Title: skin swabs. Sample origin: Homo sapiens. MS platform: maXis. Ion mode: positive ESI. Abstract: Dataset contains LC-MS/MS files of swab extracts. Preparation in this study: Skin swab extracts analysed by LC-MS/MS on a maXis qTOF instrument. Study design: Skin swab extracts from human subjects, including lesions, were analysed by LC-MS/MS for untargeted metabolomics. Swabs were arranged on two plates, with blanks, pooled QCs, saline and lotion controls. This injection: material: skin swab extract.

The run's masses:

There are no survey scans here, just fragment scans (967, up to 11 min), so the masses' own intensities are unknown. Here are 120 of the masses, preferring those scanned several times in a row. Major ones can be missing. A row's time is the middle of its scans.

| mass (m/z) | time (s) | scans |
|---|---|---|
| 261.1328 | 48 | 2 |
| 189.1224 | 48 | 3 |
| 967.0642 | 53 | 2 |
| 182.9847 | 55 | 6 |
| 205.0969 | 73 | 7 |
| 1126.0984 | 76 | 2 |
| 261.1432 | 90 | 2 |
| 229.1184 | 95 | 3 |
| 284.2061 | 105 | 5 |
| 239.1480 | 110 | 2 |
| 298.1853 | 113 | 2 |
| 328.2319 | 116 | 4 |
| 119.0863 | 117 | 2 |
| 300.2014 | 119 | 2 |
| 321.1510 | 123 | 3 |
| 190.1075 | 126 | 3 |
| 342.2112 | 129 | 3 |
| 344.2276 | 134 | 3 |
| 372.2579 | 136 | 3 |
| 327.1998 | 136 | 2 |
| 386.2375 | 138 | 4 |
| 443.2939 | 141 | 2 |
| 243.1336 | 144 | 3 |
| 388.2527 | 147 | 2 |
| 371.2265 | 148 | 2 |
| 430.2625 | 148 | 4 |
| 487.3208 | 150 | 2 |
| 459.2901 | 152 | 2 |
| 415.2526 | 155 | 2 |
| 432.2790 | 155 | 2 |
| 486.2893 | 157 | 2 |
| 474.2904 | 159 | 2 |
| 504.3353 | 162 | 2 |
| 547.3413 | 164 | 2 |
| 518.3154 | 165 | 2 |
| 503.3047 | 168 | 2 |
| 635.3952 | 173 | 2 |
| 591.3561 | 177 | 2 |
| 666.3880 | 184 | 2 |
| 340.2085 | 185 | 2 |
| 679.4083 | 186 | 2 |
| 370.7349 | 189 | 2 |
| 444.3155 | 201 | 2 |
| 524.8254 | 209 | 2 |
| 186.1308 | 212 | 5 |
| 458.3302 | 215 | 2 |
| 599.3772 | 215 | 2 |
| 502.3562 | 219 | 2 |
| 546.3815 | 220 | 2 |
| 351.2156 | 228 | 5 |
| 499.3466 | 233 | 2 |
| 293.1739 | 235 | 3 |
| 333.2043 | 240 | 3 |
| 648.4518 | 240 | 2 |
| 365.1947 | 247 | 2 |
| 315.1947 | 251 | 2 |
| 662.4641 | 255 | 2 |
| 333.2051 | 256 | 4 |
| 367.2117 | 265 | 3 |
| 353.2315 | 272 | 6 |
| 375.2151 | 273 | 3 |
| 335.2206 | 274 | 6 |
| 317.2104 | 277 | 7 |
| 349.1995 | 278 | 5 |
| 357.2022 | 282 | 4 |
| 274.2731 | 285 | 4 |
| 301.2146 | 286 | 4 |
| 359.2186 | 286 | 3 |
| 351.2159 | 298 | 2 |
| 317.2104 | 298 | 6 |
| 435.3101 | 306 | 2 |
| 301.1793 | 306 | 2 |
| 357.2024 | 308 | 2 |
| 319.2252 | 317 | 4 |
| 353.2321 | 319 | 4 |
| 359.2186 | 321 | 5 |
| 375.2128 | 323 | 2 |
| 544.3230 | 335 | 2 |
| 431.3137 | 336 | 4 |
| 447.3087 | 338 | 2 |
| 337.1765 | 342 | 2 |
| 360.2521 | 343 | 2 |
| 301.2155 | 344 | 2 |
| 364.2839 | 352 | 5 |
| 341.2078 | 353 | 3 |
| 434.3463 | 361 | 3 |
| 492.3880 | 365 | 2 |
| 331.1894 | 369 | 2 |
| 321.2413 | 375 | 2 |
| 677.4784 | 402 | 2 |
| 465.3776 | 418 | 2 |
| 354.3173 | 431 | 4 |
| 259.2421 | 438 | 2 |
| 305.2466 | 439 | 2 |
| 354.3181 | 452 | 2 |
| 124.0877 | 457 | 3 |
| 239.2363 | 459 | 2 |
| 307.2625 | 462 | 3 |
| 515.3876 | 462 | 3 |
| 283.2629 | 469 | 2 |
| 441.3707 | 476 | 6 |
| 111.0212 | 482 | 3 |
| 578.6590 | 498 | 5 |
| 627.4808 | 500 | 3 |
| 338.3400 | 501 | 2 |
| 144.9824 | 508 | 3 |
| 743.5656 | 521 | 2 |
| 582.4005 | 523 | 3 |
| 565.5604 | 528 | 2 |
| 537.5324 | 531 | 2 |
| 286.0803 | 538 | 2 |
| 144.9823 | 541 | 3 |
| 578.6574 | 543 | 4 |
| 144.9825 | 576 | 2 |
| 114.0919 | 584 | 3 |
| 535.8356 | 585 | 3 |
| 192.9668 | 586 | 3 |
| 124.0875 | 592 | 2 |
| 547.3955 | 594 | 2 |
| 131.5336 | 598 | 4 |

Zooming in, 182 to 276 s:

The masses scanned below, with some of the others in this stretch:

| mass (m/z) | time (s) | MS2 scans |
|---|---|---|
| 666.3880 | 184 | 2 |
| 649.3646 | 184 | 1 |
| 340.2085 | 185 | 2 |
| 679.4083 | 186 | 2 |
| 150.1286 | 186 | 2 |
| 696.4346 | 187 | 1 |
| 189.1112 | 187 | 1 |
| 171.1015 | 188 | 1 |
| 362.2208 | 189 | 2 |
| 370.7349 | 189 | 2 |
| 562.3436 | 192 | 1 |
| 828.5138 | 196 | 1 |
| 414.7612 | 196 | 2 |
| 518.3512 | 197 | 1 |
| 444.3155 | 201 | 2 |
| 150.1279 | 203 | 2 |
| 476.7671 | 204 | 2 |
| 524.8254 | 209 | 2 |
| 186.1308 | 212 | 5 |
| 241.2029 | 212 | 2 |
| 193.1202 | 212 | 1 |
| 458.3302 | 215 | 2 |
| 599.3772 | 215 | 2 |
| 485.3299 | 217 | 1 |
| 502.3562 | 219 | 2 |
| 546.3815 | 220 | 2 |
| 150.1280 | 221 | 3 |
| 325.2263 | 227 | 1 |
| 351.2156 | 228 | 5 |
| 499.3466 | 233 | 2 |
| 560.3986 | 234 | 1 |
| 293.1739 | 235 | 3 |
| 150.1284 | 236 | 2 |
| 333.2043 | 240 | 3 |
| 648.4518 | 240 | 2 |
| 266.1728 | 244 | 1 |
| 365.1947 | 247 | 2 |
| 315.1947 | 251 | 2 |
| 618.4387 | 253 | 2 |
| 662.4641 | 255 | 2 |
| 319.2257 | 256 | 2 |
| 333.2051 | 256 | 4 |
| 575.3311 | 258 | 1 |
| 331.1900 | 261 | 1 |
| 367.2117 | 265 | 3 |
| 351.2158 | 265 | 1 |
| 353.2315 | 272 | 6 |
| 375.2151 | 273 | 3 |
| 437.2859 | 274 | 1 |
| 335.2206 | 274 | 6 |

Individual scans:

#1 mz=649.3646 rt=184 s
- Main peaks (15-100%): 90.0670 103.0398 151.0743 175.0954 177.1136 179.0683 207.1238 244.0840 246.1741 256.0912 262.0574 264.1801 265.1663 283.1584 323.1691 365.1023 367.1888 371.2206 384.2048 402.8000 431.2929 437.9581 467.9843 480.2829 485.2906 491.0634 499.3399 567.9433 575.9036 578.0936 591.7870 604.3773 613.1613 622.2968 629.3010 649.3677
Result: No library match. Tentative formulas, best first: C39H54O6P+, score 0.09.

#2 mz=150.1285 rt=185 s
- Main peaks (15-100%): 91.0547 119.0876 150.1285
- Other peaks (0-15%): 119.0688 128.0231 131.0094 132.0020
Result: The ion is C10H16N+. A better scan would help confirm this.

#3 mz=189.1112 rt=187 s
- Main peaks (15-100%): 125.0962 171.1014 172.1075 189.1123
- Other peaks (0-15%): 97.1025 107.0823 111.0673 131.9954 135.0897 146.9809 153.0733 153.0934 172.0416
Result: The ion is C9H17O4+.
Peaks:
  189.1123: C9H17O4+ precursor
  171.1014: C9H15O3+
  125.0962: C8H13O+
  97.1025: C7H13+

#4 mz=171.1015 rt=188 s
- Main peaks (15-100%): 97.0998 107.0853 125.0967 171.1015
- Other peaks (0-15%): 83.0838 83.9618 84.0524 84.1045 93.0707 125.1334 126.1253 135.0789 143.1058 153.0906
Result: The ion is C9H15O3+.
Peaks:
  171.1015: C9H15O3+ precursor
  143.1058: C8H15O2+
  135.0789: C9H11O+
  125.0967: C8H13O+
  107.0853: C8H11+
  97.0998: C7H13+
  93.0707: C7H9+
  83.0838: C6H11+

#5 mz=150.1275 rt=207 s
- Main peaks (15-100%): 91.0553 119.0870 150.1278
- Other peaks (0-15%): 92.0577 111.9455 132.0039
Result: The ion is C10H16N+. Class: Benzene and substituted derivatives.
Peaks:
  150.1278: C10H16N+ precursor
  119.0870: C9H11+
  91.0553: C7H7+

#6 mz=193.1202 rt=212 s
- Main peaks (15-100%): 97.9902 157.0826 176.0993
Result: Tentative composition C10H18NaO2+. Another ion of the same compound would help confirm this.

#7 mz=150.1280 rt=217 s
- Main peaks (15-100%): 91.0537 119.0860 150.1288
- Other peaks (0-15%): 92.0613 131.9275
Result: The ion is C10H16N+. Class: Benzene and substituted derivatives.
Peaks:
  150.1288: C10H16N+ precursor
  119.0860: C9H11+
  91.0537: C7H7+

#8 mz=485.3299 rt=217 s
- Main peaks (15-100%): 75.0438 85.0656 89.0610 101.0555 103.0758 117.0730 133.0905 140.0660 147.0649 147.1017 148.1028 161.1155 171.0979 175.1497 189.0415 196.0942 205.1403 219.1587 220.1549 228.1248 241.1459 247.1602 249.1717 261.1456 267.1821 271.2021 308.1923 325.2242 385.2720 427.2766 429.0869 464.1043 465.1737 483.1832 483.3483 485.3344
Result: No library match. No formula scored well. Fragments with one fitting formula: 89.0610 C4H9O2+, 75.0438 C3H7O2+.

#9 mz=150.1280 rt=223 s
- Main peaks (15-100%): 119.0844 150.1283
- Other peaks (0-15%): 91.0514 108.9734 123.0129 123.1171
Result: The ion is C10H16N+. Class: Benzene and substituted derivatives.
Peaks:
  150.1283: C10H16N+ precursor
  123.1171: C9H15+
  119.0844: C9H11+

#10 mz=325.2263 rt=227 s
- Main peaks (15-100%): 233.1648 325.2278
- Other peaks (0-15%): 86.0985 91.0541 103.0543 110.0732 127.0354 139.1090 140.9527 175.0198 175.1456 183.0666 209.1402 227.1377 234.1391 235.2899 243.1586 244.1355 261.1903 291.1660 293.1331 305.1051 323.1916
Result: The ion is C21H29N2O+. Class: Carboxylic acids and derivatives.
Peaks:
  325.2278: C21H29N2O+ precursor
  233.1648: C14H21N2O+
  103.0543: C8H7+
  91.0541: C7H7+

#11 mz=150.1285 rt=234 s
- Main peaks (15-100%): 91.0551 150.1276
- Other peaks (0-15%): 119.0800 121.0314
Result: The ion is C10H16N+. Class: Benzene and substituted derivatives.
Peaks:
  150.1276: C10H16N+ precursor
  91.0551: C7H7+

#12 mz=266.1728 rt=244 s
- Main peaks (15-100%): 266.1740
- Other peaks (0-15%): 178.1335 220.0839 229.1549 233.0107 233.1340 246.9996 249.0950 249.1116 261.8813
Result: Tentative composition C15H24NO3+. A better scan would help confirm this.

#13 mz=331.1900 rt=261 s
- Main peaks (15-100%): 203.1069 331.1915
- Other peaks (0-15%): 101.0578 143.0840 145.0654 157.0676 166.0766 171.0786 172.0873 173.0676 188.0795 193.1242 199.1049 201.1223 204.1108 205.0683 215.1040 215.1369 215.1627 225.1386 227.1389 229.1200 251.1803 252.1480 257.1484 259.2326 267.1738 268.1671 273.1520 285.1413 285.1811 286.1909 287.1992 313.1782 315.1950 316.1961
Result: The ion is C20H27O4+.
Peaks:
  331.1915: C20H27O4+ precursor
  313.1782: C20H25O3+
  287.1992: C19H27O2+
  267.1738: C19H23O+
  251.1803: C19H23+
  229.1200: C15H17O2+
  215.1627: C12H23O3+
  215.1040: C14H15O2+
  203.1069: C13H15O2+
  193.1242: C12H17O2+
  171.0786: C12H11O+
  143.0840: C11H11+
  101.0578: C5H9O2+

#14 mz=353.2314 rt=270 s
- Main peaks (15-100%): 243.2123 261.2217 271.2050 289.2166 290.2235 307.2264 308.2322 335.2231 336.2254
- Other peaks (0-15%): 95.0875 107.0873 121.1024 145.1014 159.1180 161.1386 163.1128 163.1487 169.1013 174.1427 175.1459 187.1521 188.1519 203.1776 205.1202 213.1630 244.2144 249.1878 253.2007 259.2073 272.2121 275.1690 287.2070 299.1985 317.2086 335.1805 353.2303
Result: The ion is C20H33O5+.
Peaks:
  353.2303: C20H33O5+ precursor
  335.2231: C20H31O4+
  317.2086: C20H29O3+
  307.2264: C19H31O3+
  289.2166: C19H29O2+
  271.2050: C19H27O+
  261.2217: C18H29O+
  243.2123: C18H27+
  205.1202: C13H17O2+
  203.1776: C15H23+
  175.1459: C13H19+
  159.1180: C12H15+
  121.1024: C9H13+

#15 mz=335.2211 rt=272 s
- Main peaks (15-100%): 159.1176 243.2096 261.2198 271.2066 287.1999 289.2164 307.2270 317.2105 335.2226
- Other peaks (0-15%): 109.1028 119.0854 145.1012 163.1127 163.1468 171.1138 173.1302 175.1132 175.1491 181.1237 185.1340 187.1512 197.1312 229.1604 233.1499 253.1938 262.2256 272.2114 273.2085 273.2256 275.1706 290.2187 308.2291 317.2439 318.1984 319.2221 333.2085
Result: The ion is C20H31O4+.
Peaks:
  335.2226: C20H31O4+ precursor
  317.2105: C20H29O3+
  307.2270: C19H31O3+
  289.2164: C19H29O2+
  287.1999: C19H27O2+
  271.2066: C19H27O+
  261.2198: C18H29O+
  253.1938: C19H25+
  243.2096: C18H27+
  229.1604: C16H21O+
  185.1340: C14H17+
  181.1237: C11H17O2+
  175.1491: C13H19+
  175.1132: C12H15O+
  173.1302: C13H17+
  163.1468: C12H19+
  163.1127: C11H15O+
  159.1176: C12H15+
  145.1012: C11H13+
  119.0854: C9H11+
  109.1028: C8H13+

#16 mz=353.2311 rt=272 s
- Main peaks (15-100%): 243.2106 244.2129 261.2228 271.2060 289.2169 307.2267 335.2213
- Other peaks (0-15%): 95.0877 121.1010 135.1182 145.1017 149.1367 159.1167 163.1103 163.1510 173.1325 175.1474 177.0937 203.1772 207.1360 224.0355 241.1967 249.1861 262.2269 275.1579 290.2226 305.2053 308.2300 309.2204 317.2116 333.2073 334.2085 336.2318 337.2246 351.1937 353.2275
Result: The ion is C20H33O5+.
Peaks:
  335.2213: C20H31O4+
  317.2116: C20H29O3+
  307.2267: C19H31O3+
  289.2169: C19H29O2+
  271.2060: C19H27O+
  261.2228: C18H29O+
  243.2106: C18H27+
  241.1967: C18H25+
  207.1360: C13H19O2+
  203.1772: C15H23+
  175.1474: C13H19+
  173.1325: C13H17+
  163.1103: C11H15O+
  159.1167: C12H15+
  145.1017: C11H13+
  135.1182: C10H15+
  121.1010: C9H13+

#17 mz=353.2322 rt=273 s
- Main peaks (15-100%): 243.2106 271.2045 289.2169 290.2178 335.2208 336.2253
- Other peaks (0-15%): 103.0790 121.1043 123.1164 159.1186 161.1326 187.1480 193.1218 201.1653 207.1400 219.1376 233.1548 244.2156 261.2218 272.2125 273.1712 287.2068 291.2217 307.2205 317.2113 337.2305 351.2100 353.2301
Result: The ion is C20H33O5+.
Peaks:
  353.2301: C20H33O5+ precursor
  335.2208: C20H31O4+
  317.2113: C20H29O3+
  289.2169: C19H29O2+
  271.2045: C19H27O+
  261.2218: C18H29O+
  243.2106: C18H27+
  219.1376: C14H19O2+
  207.1400: C13H19O2+

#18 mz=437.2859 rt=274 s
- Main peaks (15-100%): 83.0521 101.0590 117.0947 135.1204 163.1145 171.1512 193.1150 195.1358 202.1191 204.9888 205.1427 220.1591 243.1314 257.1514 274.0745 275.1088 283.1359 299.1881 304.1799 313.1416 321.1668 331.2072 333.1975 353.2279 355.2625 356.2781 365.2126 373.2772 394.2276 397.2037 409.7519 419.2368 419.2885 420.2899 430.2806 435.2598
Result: Tentative composition C25H41O6+. A better scan would help confirm this. Some main peaks are unassigned, so the spectrum may be mixed.

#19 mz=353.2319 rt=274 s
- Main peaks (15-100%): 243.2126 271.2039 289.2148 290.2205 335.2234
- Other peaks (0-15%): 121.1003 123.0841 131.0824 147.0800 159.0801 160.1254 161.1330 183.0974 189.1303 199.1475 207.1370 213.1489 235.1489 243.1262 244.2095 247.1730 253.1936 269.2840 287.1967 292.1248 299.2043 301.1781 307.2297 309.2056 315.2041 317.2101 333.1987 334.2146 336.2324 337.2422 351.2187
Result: Ion C20H33O5+, likely [M+H]+ of C20H32O5; structure open.
Peaks:
  335.2234: C20H31O4+
  317.2101: C20H29O3+
  309.2056: C18H29O4+
  307.2297: C19H31O3+
  301.1781: C19H25O3+
  289.2148: C19H29O2+
  271.2039: C19H27O+
  253.1936: C19H25+
  243.2126: C18H27+
  235.1489: C18H19+
  213.1489: C12H21O3+
  207.1370: C13H19O2+
  161.1330: C12H17+
  159.0801: C11H11O+
  147.0800: C10H11O+
  121.1003: C9H13+

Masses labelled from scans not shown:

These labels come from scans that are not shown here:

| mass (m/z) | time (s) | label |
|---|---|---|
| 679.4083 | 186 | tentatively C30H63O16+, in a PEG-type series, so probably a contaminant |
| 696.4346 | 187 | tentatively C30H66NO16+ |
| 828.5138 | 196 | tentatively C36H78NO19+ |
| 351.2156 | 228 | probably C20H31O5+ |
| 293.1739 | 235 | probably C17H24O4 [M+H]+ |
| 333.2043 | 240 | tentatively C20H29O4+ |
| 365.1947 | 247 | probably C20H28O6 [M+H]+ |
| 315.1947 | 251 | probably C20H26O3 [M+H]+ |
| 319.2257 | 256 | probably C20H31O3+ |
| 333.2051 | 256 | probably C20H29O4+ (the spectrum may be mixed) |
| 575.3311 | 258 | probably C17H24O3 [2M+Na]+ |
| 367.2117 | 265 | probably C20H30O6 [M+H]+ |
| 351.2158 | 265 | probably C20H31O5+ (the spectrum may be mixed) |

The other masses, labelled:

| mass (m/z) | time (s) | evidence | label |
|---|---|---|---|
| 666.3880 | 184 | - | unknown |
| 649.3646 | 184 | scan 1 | unknown |
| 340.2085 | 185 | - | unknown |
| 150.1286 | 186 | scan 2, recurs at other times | probably C10H16N+ (perhaps background, or a peak's tail) |
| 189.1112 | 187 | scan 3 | C9H17O4+ |
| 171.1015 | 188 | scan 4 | C9H15O3+ |
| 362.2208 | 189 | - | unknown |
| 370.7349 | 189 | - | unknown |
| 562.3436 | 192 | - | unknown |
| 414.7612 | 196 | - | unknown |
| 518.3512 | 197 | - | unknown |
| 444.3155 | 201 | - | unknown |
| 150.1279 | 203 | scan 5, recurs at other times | C10H16N+ (perhaps background, or a peak's tail) |
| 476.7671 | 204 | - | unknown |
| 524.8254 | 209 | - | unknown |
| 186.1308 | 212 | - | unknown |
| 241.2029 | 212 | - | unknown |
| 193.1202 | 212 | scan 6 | tentatively C10H18NaO2+ |
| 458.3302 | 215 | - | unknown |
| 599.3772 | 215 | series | probably a PEG-type polymer or detergent, one of a series with steps of C2H4O |
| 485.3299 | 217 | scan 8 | unknown |
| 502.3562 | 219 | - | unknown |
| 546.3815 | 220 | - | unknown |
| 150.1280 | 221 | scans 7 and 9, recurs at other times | C10H16N+ (perhaps background, or a peak's tail) |
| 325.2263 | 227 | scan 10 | C21H29N2O+ |
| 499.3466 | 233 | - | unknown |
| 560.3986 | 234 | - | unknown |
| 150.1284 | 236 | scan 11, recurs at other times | C10H16N+ (perhaps background, or a peak's tail) |
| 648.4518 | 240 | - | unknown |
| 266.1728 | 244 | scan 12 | tentatively C15H24NO3+ |
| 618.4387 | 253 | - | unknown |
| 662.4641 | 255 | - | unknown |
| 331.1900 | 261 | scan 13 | C20H27O4+ |
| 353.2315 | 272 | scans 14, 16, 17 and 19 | probably C20H32O5 [M+H]+ |
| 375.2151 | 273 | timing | probably [M+Na]+ of the molecule that gives 353.2315 (C20H32O5) |
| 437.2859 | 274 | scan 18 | tentatively C25H41O6+ (the spectrum may be mixed) |
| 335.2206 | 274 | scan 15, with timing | probably [M+H-H2O]+ of the molecule that gives 353.2315 (C20H32O5) |

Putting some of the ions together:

- At 272 s, 3 masses probably come from one molecule, C20H32O5: 353.2315 [M+H]+, 375.2151 [M+Na]+ and 335.2206 [M+H-H2O]+.